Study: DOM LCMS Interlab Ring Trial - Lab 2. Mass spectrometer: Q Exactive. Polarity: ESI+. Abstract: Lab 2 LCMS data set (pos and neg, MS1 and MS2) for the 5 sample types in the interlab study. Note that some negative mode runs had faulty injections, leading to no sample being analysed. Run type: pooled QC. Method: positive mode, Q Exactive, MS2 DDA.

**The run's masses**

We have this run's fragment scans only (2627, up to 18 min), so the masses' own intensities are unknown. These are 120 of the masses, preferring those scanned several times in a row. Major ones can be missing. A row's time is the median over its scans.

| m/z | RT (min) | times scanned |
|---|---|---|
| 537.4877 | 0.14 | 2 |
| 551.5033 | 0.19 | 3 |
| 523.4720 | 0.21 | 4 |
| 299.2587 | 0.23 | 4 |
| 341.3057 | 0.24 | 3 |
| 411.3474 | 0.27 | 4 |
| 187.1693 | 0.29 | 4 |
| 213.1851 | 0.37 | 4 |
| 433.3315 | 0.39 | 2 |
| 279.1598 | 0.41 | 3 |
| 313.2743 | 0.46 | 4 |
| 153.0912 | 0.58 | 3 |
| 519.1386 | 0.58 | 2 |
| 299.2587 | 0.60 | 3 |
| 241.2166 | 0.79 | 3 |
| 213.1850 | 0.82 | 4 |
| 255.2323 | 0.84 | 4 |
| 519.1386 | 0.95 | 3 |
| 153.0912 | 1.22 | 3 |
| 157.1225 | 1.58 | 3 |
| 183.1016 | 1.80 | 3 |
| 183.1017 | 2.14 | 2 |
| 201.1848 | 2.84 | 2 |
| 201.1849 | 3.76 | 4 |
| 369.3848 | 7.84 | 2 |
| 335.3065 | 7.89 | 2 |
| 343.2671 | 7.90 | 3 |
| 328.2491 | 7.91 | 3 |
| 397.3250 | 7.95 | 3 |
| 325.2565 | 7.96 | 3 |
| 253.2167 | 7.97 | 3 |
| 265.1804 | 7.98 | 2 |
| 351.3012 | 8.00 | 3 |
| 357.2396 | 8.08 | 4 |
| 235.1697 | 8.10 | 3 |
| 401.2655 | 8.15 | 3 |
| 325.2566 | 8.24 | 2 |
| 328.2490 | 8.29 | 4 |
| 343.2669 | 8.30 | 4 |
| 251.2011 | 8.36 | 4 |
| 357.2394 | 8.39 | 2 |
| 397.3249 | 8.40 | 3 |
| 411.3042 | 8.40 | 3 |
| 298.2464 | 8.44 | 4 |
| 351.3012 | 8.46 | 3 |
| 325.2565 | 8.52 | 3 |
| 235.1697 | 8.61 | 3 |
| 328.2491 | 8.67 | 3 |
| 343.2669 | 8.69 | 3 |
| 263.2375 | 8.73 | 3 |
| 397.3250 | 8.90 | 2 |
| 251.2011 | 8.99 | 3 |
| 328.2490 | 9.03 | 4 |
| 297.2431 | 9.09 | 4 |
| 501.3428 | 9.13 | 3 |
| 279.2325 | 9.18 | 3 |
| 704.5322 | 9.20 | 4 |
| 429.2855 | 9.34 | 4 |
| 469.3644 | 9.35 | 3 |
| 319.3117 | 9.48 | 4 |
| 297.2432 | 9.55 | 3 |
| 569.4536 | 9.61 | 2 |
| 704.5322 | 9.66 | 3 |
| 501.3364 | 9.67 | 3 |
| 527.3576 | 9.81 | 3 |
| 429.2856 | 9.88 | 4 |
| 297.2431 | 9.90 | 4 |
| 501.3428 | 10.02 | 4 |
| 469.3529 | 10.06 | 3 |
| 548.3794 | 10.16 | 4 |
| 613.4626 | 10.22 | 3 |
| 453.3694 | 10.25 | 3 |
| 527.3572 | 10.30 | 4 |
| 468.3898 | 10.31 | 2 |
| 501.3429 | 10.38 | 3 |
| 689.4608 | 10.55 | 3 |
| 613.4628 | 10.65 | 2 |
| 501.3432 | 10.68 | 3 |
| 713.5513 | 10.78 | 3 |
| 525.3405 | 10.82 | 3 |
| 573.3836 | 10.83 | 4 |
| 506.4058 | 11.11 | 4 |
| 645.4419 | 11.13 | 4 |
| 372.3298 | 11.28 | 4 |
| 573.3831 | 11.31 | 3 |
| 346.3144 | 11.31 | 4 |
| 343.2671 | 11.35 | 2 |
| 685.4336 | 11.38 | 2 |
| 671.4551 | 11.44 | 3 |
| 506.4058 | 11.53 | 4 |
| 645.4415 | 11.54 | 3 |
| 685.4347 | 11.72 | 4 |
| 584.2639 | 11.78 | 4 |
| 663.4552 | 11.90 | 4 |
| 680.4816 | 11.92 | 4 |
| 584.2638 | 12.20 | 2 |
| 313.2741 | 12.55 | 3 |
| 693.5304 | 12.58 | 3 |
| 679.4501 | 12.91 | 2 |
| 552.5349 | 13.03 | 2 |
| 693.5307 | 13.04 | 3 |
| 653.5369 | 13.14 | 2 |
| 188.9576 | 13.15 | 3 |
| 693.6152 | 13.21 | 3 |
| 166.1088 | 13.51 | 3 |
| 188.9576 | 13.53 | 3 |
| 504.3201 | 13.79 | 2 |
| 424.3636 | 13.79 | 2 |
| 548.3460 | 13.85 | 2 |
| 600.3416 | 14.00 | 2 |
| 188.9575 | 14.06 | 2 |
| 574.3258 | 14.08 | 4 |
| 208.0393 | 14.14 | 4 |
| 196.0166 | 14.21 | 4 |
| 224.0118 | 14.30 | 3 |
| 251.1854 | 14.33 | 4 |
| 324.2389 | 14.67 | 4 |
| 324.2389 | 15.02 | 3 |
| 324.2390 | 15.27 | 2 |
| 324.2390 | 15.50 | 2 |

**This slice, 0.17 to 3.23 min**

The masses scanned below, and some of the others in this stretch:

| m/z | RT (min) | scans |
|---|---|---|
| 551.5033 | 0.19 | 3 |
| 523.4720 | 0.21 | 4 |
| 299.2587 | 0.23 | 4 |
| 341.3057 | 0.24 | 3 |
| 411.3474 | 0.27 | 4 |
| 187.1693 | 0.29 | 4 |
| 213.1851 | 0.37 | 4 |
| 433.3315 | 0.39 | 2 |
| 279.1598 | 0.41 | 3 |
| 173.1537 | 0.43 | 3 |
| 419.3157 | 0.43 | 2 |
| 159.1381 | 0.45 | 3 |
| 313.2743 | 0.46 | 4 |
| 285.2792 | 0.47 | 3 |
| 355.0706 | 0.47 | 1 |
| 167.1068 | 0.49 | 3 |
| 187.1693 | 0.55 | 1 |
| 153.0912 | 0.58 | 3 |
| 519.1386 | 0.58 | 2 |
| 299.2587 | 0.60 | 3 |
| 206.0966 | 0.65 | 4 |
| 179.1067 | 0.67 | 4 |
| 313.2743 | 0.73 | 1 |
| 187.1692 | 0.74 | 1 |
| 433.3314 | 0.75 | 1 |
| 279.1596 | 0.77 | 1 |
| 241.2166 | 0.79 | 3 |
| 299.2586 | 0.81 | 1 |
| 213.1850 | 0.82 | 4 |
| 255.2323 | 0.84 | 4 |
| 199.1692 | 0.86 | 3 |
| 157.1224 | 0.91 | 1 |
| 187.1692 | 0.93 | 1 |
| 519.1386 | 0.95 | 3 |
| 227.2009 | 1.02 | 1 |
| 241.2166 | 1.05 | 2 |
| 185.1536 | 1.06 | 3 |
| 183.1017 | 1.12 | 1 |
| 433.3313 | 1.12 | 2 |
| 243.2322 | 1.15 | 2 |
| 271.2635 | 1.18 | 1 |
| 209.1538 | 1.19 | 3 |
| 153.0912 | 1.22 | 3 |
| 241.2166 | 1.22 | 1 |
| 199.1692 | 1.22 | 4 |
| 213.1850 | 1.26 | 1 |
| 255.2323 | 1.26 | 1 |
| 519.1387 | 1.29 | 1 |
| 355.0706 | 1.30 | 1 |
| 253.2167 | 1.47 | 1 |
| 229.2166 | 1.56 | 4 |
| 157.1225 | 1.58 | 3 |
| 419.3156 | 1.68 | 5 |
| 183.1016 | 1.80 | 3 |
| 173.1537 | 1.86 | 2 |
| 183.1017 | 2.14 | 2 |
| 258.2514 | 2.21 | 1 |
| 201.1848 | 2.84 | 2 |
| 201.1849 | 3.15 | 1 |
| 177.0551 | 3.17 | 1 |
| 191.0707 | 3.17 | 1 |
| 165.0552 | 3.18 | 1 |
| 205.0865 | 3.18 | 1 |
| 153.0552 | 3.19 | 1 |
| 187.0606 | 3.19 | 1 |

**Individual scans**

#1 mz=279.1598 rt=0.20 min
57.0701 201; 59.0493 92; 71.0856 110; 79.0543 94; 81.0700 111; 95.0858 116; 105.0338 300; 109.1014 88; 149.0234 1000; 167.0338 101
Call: Likely formula C16H22O4 ([M+H]+, ion C16H23O4+). Class: Benzene and substituted derivatives.
Peaks: 167.0338 = C8H7O4+ | 149.0234 = C8H5O3+ | 109.1014 = C8H13+ | 105.0338 = C7H5O+ | 95.0858 = C7H11+ | 81.0700 = C6H9+ | 79.0543 = C6H7+ | 71.0856 = C5H11+ | 59.0493 = C3H7O+ | 57.0701 = C4H9+

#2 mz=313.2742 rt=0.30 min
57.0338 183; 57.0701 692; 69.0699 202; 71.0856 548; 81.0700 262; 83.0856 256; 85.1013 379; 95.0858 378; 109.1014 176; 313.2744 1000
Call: Composition C19H37O3+; not identified further.
Peaks: 313.2744 = C19H37O3+ precursor | 109.1014 = C8H13+ | 95.0858 = C7H11+ | 85.1013 = C6H13+ | 83.0856 = C6H11+ | 81.0700 = C6H9+ | 71.0856 = C5H11+ | 69.0699 = C5H9+ | 57.0701 = C4H9+ | 57.0338 = C3H5O+

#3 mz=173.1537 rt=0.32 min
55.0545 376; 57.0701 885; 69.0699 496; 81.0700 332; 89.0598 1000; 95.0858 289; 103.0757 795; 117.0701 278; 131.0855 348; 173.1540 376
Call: Composition C10H21O2+; not identified further.
Peaks: 173.1540 = C10H21O2+ precursor | 103.0757 = C5H11O2+ (loss of C5H10) | 95.0858 = C7H11+ | 81.0700 = C6H9+ | 69.0699 = C5H9+ | 57.0701 = C4H9+ | 55.0545 = C4H7+

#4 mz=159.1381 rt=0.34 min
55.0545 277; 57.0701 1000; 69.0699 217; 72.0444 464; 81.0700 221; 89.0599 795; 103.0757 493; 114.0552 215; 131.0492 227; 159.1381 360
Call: Likely formula C9H18O2 ([M+H]+, ion C9H19O2+).
Peaks: 159.1381 = C9H19O2+ precursor | 103.0757 = C5H11O2+ (loss of C4H8) | 81.0700 = C6H9+ | 69.0699 = C5H9+ (loss of C4H10O2) | 57.0701 = C4H9+ | 55.0545 = C4H7+
Structure candidates for C9H18O2 [M+H]+, most likely first: 0.11 Perlargonic acid, CCCCCCCCC(=O)O | 0.09 7-methyloctanoic acid, CC(C)CCCCCC(=O)O | 0.04 4-Methyl-octanoic Acid, CCCCC(C)CCC(=O)O | 0.76 something else

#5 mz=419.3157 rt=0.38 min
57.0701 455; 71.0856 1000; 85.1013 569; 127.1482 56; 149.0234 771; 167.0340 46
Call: Composition C26H43O4+; not identified further.
Peaks: 167.0340 = C8H7O4+ | 149.0234 = C8H5O3+ | 127.1482 = C9H19+ | 85.1013 = C6H13+ | 71.0856 = C5H11+ | 57.0701 = C4H9+

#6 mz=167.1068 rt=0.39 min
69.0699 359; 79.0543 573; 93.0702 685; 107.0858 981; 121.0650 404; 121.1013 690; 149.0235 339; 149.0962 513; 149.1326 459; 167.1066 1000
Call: Composition C10H15O2+; not identified further.
Peaks: 167.1066 = C10H15O2+ precursor | 149.0962 = C10H13O+ (loss of H2O) | 121.0650 = C8H9O+ (loss of C2H6O) | 107.0858 = C8H11+ (loss of C2H4O2) | 93.0702 = C7H9+ (loss of C3H6O2) | 79.0543 = C6H7+ (loss of C4H8O2) | 69.0699 = C5H9+ (loss of C5H6O2)

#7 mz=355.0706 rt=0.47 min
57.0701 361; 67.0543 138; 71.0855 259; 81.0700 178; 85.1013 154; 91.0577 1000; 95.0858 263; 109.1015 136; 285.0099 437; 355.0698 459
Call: Small ions: 109.1015 C8H13+, 95.0858 C7H11+, 85.1013 C6H13+, 81.0700 C6H9+, 71.0855 C5H11+, 67.0543 C5H7+, 57.0701 C4H9+.

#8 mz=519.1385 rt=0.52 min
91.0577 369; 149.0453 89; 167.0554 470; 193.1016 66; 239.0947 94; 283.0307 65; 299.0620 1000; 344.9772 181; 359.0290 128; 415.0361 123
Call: Likely siloxane background ion.

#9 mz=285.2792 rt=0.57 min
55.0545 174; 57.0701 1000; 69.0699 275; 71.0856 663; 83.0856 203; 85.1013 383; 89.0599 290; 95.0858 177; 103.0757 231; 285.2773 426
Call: [M+H]+ of C18H36O2; a weak lead is stearic acid, CCCCCCCCCCCCCCCCCC(=O)O or something close to it.
Peaks: 285.2773 = C18H37O2+ precursor | 103.0757 = C5H11O2+ | 95.0858 = C7H11+ | 85.1013 = C6H13+ | 83.0856 = C6H11+ | 71.0856 = C5H11+ | 69.0699 = C5H9+ | 57.0701 = C4H9+ | 55.0545 = C4H7+

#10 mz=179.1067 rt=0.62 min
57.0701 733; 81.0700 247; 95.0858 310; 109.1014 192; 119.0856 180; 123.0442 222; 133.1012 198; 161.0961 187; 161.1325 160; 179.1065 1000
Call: Composition C11H15O2+; not identified further. Possibly formed in the source.
Peaks: 179.1065 = C11H15O2+ precursor | 161.0961 = C11H13O+ (loss of H2O) | 133.1012 = C10H13+ (loss of CH2O2) | 123.0442 = C7H7O2+ (loss of C4H8) | 119.0856 = C9H11+ (loss of C2H4O2) | 109.1014 = C8H13+ (loss of C3H2O2) | 95.0858 = C7H11+ (loss of C4H4O2) | 81.0700 = C6H9+ (loss of C5H6O2) | 57.0701 = C4H9+

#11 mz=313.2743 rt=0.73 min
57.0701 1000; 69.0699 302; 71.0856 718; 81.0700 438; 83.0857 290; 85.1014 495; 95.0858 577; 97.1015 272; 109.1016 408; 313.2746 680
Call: Composition C19H37O3+; not identified further. Class: Glycerolipids.
Peaks: 313.2746 = C19H37O3+ precursor | 109.1016 = C8H13+ | 97.1015 = C7H13+ | 95.0858 = C7H11+ | 85.1014 = C6H13+ | 83.0857 = C6H11+ | 81.0700 = C6H9+ | 71.0856 = C5H11+ | 69.0699 = C5H9+ | 57.0701 = C4H9+

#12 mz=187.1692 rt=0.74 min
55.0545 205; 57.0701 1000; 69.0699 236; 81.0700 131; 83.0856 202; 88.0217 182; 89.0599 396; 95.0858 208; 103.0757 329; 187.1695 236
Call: Likely formula C11H22O2 ([M+H]+, ion C11H23O2+).
Peaks: 187.1695 = C11H23O2+ precursor | 103.0757 = C5H11O2+ (loss of C6H12) | 95.0858 = C7H11+ | 83.0856 = C6H11+ | 81.0700 = C6H9+ | 69.0699 = C5H9+ | 57.0701 = C4H9+ | 55.0545 = C4H7+
Structure candidates for C11H22O2 [M+H]+, most likely first: 0.16 Methyl decanoate, CCCCCCCCCC(=O)OC | 0.10 Undecanoic acid, CCCCCCCCCCC(=O)O | 0.74 something else

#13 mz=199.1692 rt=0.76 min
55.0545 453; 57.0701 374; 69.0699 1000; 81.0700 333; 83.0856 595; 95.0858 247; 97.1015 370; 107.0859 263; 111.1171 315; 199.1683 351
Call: Likely formula C12H22O2 ([M+H]+, ion C12H23O2+).
Peaks: 199.1683 = C12H23O2+ precursor | 111.1171 = C8H15+ (loss of C4H8O2) | 107.0859 = C8H11+ | 97.1015 = C7H13+ | 95.0858 = C7H11+ | 83.0856 = C6H11+ | 81.0700 = C6H9+ | 69.0699 = C5H9+ | 57.0701 = C4H9+ | 55.0545 = C4H7+
Structure candidates for C12H22O2 [M+H]+, most likely first: 0.06 5-Dodecanolide, CCCCCCCC1CCCC(=O)O1 | 0.04 oct-7-enyl 2-methylpropanoate, C=CCCCCCCOC(=O)C(C)C | 0.90 something else

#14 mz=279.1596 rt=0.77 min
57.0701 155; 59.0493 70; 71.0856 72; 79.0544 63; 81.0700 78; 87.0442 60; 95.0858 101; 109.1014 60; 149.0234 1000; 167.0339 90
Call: Likely formula C16H22O4 ([M+H]+, ion C16H23O4+).
Peaks: 167.0339 = C8H7O4+ | 149.0234 = C8H5O3+ | 109.1014 = C8H13+ | 95.0858 = C7H11+ | 87.0442 = C4H7O2+ | 81.0700 = C6H9+ | 79.0544 = C6H7+ | 71.0856 = C5H11+ | 59.0493 = C3H7O+ | 57.0701 = C4H9+

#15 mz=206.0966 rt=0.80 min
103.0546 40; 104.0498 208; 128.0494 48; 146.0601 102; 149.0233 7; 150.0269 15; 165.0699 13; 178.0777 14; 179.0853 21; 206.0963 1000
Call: Likely formula C15H11N ([M+H]+, ion C15H12N+).
Peaks: 206.0963 = C15H12N+ precursor | 179.0853 = C14H11+ (loss of HCN) | 165.0699 = C13H9+ (loss of C2H3N) | 128.0494 = C9H6N+ (loss of C6H6) | 104.0498 = C7H6N+ | 103.0546 = C8H7+
Structure candidates for C15H11N [M+H]+, most likely first: 0.07 2,4-diphenylazete, C1=C(c2ccccc2)N=C1c1ccccc1 | 0.04 1,3-diphenylprop-2-yn-1-imine, N=C(C#Cc1ccccc1)c1ccccc1 | 0.03 C1=C(c2ccccc2)C(c2ccccc2)=N1 (in silico) | 0.86 something else

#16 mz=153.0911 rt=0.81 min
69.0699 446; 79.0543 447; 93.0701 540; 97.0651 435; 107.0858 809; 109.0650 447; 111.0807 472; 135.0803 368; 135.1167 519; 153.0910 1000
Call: Composition C9H13O2+; not identified further.
Peaks: 153.0910 = C9H13O2+ precursor | 135.0803 = C9H11O+ (loss of H2O) | 111.0807 = C7H11O+ (loss of C2H2O) | 109.0650 = C7H9O+ (loss of C2H4O) | 107.0858 = C8H11+ (loss of CH2O2) | 97.0651 = C6H9O+ (loss of C3H4O) | 93.0701 = C7H9+ (loss of C2H4O2) | 79.0543 = C6H7+ (loss of C3H6O2) | 69.0699 = C5H9+ (loss of C4H4O2)

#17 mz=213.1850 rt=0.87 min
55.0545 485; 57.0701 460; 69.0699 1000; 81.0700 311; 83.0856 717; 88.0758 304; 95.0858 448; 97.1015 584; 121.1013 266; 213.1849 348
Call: Composition C13H25O2+; not identified further.
Peaks: 213.1849 = C13H25O2+ precursor | 97.1015 = C7H13+ | 95.0858 = C7H11+ | 83.0856 = C6H11+ | 81.0700 = C6H9+ | 69.0699 = C5H9+ | 57.0701 = C4H9+ | 55.0545 = C4H7+

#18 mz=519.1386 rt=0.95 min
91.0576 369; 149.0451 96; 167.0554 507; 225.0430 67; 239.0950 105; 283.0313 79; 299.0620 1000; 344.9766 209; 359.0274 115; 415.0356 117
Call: Likely siloxane background ion.

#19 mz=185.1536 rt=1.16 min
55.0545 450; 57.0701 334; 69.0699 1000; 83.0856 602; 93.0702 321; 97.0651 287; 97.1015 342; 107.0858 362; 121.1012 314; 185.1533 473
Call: Likely delta-Undecalactone, CCCCCCC1CCCC(=O)O1 or a close isomer (C11H20O2, [M+H]+).
Peaks: 185.1533 = C11H21O2+ precursor | 107.0858 = C8H11+ | 97.1015 = C7H13+ (loss of C4H8O2) | 97.0651 = C6H9O+ (loss of C5H12O) | 93.0702 = C7H9+ | 83.0856 = C6H11+ | 69.0699 = C5H9+ | 57.0701 = C4H9+ | 55.0545 = C4H7+
Structure candidates, most likely first: 0.30 delta-Undecalactone, CCCCCCC1CCCC(=O)O1 as [M+H]+ | 0.06 11-hydroxyundecanoic acid, O=C(O)CCCCCCCCCCO as [M+H-H2O]+ | 0.04 CCCCCCC1(C)CCC(=O)O1 as [M+H]+ | 0.60 something else

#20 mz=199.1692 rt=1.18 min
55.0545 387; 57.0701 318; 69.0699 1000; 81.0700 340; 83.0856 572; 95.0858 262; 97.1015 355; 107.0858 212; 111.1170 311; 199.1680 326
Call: Likely formula C12H22O2 ([M+H]+, ion C12H23O2+).
Peaks: 199.1680 = C12H23O2+ precursor | 111.1170 = C8H15+ (loss of C4H8O2) | 107.0858 = C8H11+ | 97.1015 = C7H13+ | 95.0858 = C7H11+ | 83.0856 = C6H11+ | 81.0700 = C6H9+ | 69.0699 = C5H9+ | 57.0701 = C4H9+ | 55.0545 = C4H7+
Structure candidates for C12H22O2 [M+H]+, most likely first: 0.06 5-Dodecanolide, CCCCCCCC1CCCC(=O)O1 | 0.04 oct-7-enyl 2-methylpropanoate, C=CCCCCCCOC(=O)C(C)C | 0.90 something else

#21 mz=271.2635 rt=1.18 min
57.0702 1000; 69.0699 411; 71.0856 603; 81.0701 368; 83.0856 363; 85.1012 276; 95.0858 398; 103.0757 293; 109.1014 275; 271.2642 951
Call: Likely formula C17H34O2 ([M+H]+, ion C17H35O2+).
Peaks: 271.2642 = C17H35O2+ precursor | 109.1014 = C8H13+ | 103.0757 = C5H11O2+ | 95.0858 = C7H11+ | 85.1012 = C6H13+ | 83.0856 = C6H11+ | 81.0701 = C6H9+ | 71.0856 = C5H11+ | 69.0699 = C5H9+ | 57.0702 = C4H9+
Structure candidates for C17H34O2 [M+H]+, most likely first: 0.38 Methyl hexadecanoate, CCCCCCCCCCCCCCCC(=O)OC | 0.62 something else

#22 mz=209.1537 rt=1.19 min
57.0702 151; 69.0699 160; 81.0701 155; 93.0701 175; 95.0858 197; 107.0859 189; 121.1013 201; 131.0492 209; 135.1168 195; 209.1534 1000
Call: Composition C13H21O2+; not identified further.
Peaks: 209.1534 = C13H21O2+ precursor | 135.1168 = C10H15+ (loss of C3H6O2) | 107.0859 = C8H11+ | 95.0858 = C7H11+ | 93.0701 = C7H9+ | 81.0701 = C6H9+ | 69.0699 = C5H9+ | 57.0702 = C4H9+

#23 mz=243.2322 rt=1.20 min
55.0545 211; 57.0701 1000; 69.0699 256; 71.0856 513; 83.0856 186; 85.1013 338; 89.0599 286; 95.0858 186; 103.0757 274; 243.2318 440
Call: Likely formula C15H30O2 ([M+H]+, ion C15H31O2+).
Peaks: 243.2318 = C15H31O2+ precursor | 103.0757 = C5H11O2+ | 95.0858 = C7H11+ | 85.1013 = C6H13+ | 83.0856 = C6H11+ | 71.0856 = C5H11+ | 69.0699 = C5H9+ | 57.0701 = C4H9+ | 55.0545 = C4H7+
Structure candidates for C15H30O2 [M+H]+, most likely first: 0.12 Pentadecanoic acid, CCCCCCCCCCCCCCC(=O)O | 0.04 Methyl tetradecanoate, CCCCCCCCCCCCCC(=O)OC | 0.84 something else

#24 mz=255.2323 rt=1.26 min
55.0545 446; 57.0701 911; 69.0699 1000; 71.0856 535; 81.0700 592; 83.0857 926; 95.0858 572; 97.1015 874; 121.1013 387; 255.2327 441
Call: Composition C16H31O2+; not identified further.
Peaks: 255.2327 = C16H31O2+ precursor | 97.1015 = C7H13+ | 95.0858 = C7H11+ | 83.0857 = C6H11+ | 81.0700 = C6H9+ | 71.0856 = C5H11+ | 69.0699 = C5H9+ | 57.0701 = C4H9+ | 55.0545 = C4H7+

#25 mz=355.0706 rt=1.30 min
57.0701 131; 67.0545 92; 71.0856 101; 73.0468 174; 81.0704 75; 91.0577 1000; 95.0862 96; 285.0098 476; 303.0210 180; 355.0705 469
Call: Likely siloxane background ion.

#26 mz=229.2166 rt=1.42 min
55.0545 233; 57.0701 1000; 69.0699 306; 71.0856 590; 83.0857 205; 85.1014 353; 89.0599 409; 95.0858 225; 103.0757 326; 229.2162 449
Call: [M+H]+ of C14H28O2. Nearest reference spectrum Myristic acid, CCCCCCCCCCCCCC(=O)O; the fit is partial, so an isomer is as likely. The spectrum does not separate it from FA 14:0.
Peaks: 229.2162 = C14H29O2+ precursor | 103.0757 = C5H11O2+ | 95.0858 = C7H11+ | 85.1014 = C6H13+ | 83.0857 = C6H11+ | 71.0856 = C5H11+ | 69.0699 = C5H9+ | 57.0701 = C4H9+ | 55.0545 = C4H7+

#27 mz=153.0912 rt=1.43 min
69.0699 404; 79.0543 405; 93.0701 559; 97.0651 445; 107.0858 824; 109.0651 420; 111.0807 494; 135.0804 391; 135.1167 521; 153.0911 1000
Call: Likely formula C9H12O2 ([M+H]+, ion C9H13O2+).
Peaks: 153.0911 = C9H13O2+ precursor | 135.0804 = C9H11O+ (loss of H2O) | 111.0807 = C7H11O+ (loss of C2H2O) | 109.0651 = C7H9O+ (loss of C2H4O) | 107.0858 = C8H11+ (loss of CH2O2) | 97.0651 = C6H9O+ (loss of C3H4O) | 93.0701 = C7H9+ (loss of C2H4O2) | 79.0543 = C6H7+ (loss of C3H6O2) | 69.0699 = C5H9+ (loss of C4H4O2)
Structure candidates for C9H12O2 [M+H]+, most likely first: 0.06 2-Propenyl 2,4-hexadienoate, C=CCOC(=O)C=CC=CC | 0.04 [(2Z,4Z)-hepta-2,4,6-trienyl] acetate, C=CC=CC=CCOC(C)=O | 0.90 something else

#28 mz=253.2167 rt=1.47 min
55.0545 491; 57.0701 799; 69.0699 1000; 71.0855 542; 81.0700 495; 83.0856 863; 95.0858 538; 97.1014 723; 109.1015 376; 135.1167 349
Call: Composition C16H29O2+; not identified further.
Peaks: 135.1167 = C10H15+ | 109.1015 = C8H13+ | 97.1014 = C7H13+ | 95.0858 = C7H11+ | 83.0856 = C6H11+ | 81.0700 = C6H9+ | 71.0855 = C5H11+ | 69.0699 = C5H9+ | 57.0701 = C4H9+ | 55.0545 = C4H7+

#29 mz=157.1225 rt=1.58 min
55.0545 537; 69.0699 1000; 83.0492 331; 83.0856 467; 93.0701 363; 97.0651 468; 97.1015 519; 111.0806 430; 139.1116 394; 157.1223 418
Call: Likely formula C9H16O2 ([M+H]+, ion C9H17O2+).
Peaks: 157.1223 = C9H17O2+ precursor | 139.1116 = C9H15O+ (loss of H2O) | 111.0806 = C7H11O+ (loss of C2H6O) | 97.1015 = C7H13+ (loss of C2H4O2) | 97.0651 = C6H9O+ (loss of C3H8O) | 93.0701 = C7H9+ | 83.0856 = C6H11+ (loss of C3H6O2) | 83.0492 = C5H7O+ (loss of C4H10O) | 69.0699 = C5H9+ (loss of C4H8O2) | 55.0545 = C4H7+
Structure candidates for C9H16O2 [M+H]+, most likely first: 0.05 Hept-trans-2-en-1-yl acetate, CCCCC=CCOC(C)=O | 0.05 hex-2-en-1-yl propanoate, CCCC=CCOC(=O)CC | 0.04 Delta-nonalactone, CCCCC1CCCC(=O)O1 | 0.03 Allyl hexanoate, C=CCOC(=O)CCCCC | 0.83 something else

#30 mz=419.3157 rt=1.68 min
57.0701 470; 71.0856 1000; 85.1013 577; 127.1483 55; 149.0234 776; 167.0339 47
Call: Composition C26H43O4+; not identified further. Class: Benzene and substituted derivatives.
Peaks: 167.0339 = C8H7O4+ | 149.0234 = C8H5O3+ | 127.1483 = C9H19+ | 85.1013 = C6H13+ | 71.0856 = C5H11+ | 57.0701 = C4H9+

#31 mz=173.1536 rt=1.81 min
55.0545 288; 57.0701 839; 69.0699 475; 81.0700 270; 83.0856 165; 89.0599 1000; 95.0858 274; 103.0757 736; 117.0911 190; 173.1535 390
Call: Composition C10H21O2+; not identified further.
Peaks: 173.1535 = C10H21O2+ precursor | 117.0911 = C6H13O2+ (loss of C4H8) | 103.0757 = C5H11O2+ (loss of C5H10) | 95.0858 = C7H11+ | 83.0856 = C6H11+ (loss of C4H10O2) | 81.0700 = C6H9+ | 69.0699 = C5H9+ | 57.0701 = C4H9+ | 55.0545 = C4H7+

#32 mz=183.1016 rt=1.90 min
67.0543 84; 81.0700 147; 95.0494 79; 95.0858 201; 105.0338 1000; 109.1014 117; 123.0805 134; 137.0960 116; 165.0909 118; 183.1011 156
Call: Composition C10H15O3+; not identified further.
Peaks: 183.1011 = C10H15O3+ precursor | 165.0909 = C10H13O2+ (loss of H2O) | 137.0960 = C9H13O+ (loss of CH2O2) | 109.1014 = C8H13+ (loss of C2H2O3) | 105.0338 = C7H5O+ | 95.0858 = C7H11+ (loss of C3H4O3) | 95.0494 = C6H7O+ (loss of C4H8O2) | 81.0700 = C6H9+ | 67.0543 = C5H7+

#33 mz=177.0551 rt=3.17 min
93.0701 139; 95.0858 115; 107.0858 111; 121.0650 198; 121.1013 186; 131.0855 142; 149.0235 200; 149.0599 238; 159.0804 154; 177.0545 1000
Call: Composition C10H9O3+; not identified further.
Peaks: 177.0545 = C10H9O3+ precursor | 149.0599 = C9H9O2+ (loss of CO) | 149.0235 = C8H5O3+ (loss of C2H4) | 121.0650 = C8H9O+ (loss of C2O2) | 93.0701 = C7H9+ (loss of C3O3)

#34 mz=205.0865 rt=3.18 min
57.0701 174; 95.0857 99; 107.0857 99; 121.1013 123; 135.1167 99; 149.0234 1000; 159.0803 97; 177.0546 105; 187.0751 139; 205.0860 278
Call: Composition C12H13O3+; not identified further.
Peaks: 205.0860 = C12H13O3+ precursor | 187.0751 = C12H11O2+ (loss of H2O) | 177.0546 = C10H9O3+ (loss of C2H4) | 159.0803 = C11H11O+ (loss of CH2O2) | 149.0234 = C8H5O3+ (loss of C4H8) | 107.0857 = C8H11+ (loss of C4H2O3) | 57.0701 = C4H9+

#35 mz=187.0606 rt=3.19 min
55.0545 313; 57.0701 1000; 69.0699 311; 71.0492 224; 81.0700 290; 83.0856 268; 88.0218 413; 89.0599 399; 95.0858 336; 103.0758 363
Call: Tentative composition C8H11O5+.
Peaks: 103.0758 = C5H11O2+ (loss of C3O3) | 89.0599 = C4H9O2+ (loss of C4H2O3) | 81.0700 = C6H9+ | 71.0492 = C4H7O+ | 69.0699 = C5H9+ | 57.0701 = C4H9+ | 55.0545 = C4H7+

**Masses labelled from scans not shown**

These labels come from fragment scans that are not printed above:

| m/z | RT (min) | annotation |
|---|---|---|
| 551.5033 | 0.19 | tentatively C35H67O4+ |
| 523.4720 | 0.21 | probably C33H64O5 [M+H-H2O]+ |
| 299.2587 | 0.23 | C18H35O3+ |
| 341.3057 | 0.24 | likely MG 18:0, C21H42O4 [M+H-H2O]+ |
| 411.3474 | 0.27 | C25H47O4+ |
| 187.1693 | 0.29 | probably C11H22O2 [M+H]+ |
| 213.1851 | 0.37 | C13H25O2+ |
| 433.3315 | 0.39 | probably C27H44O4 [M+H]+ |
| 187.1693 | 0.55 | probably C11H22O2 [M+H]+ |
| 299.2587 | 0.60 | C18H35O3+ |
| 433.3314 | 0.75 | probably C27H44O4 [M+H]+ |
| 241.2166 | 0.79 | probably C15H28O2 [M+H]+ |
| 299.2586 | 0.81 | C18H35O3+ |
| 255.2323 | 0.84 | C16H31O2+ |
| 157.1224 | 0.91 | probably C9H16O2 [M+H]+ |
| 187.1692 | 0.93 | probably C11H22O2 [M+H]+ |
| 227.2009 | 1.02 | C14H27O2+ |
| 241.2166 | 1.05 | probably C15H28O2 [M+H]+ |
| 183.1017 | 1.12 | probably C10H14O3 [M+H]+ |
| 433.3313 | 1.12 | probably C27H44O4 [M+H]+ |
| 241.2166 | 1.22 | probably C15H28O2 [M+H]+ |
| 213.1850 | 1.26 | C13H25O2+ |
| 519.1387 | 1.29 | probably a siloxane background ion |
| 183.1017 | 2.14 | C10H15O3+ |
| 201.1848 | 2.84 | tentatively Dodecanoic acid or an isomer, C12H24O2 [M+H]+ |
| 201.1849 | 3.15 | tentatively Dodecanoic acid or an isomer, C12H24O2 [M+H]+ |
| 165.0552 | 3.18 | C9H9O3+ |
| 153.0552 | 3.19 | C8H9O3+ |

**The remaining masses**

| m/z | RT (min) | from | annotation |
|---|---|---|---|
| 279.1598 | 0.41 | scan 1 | probably C16H22O4 [M+H]+ |
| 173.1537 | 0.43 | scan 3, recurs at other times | C10H21O2+ (perhaps background, or a peak's tail) |
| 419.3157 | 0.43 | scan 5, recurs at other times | C26H43O4+ (perhaps background, or a peak's tail) |
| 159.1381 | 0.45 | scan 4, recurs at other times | probably C9H18O2 [M+H]+ (perhaps background, or a peak's tail) |
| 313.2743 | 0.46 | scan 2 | C19H37O3+ |
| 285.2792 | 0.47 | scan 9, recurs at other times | tentatively stearic acid or an isomer, C18H36O2 [M+H]+ (perhaps background, or a peak's tail) |
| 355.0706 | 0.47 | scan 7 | unlabelled |
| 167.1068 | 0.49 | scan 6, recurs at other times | C10H15O2+ (perhaps background, or a peak's tail) |
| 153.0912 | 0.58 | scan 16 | C9H13O2+ |
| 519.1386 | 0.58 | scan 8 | probably a siloxane background ion |
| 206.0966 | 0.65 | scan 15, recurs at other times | probably C15H11N [M+H]+ (perhaps background, or a peak's tail) |
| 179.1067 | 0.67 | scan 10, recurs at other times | C11H15O2+ (perhaps background, or a peak's tail) |
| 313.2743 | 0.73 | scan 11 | C19H37O3+ |
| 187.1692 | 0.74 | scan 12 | probably C11H22O2 [M+H]+ |
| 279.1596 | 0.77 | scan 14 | probably C16H22O4 [M+H]+ |
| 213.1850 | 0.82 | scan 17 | C13H25O2+ |
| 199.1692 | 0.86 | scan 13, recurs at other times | probably C12H22O2 [M+H]+ (perhaps background, or a peak's tail) |
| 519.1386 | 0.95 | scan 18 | probably a siloxane background ion |
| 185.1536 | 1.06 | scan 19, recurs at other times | likely delta-Undecalactone or an isomer, C11H20O2 [M+H]+ (perhaps background, or a peak's tail) |
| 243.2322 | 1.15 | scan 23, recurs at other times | probably C15H30O2 [M+H]+ (perhaps background, or a peak's tail) |
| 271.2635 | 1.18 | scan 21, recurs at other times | probably C17H34O2 [M+H]+ (perhaps background, or a peak's tail) |
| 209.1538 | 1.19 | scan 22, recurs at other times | C13H21O2+ (perhaps background, or a peak's tail) |
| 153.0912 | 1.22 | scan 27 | probably C9H12O2 [M+H]+ |
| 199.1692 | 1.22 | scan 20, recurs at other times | probably C12H22O2 [M+H]+ (perhaps background, or a peak's tail) |
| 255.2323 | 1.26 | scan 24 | C16H31O2+ |
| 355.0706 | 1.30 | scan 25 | probably a siloxane background ion |
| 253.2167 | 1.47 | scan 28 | C16H29O2+ |
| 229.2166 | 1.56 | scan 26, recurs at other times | tentatively Myristic acid or an isomer, C14H28O2 [M+H]+ (perhaps background, or a peak's tail) |
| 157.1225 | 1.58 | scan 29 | probably C9H16O2 [M+H]+ |
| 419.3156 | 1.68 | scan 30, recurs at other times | C26H43O4+ (perhaps background, or a peak's tail) |
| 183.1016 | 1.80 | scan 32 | C10H15O3+ |
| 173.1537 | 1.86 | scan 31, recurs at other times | C10H21O2+ (perhaps background, or a peak's tail) |
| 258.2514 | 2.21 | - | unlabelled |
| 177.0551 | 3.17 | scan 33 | C10H9O3+ |
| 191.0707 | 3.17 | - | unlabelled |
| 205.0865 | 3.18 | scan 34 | C12H13O3+ |
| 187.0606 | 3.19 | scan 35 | tentatively C8H11O5+ |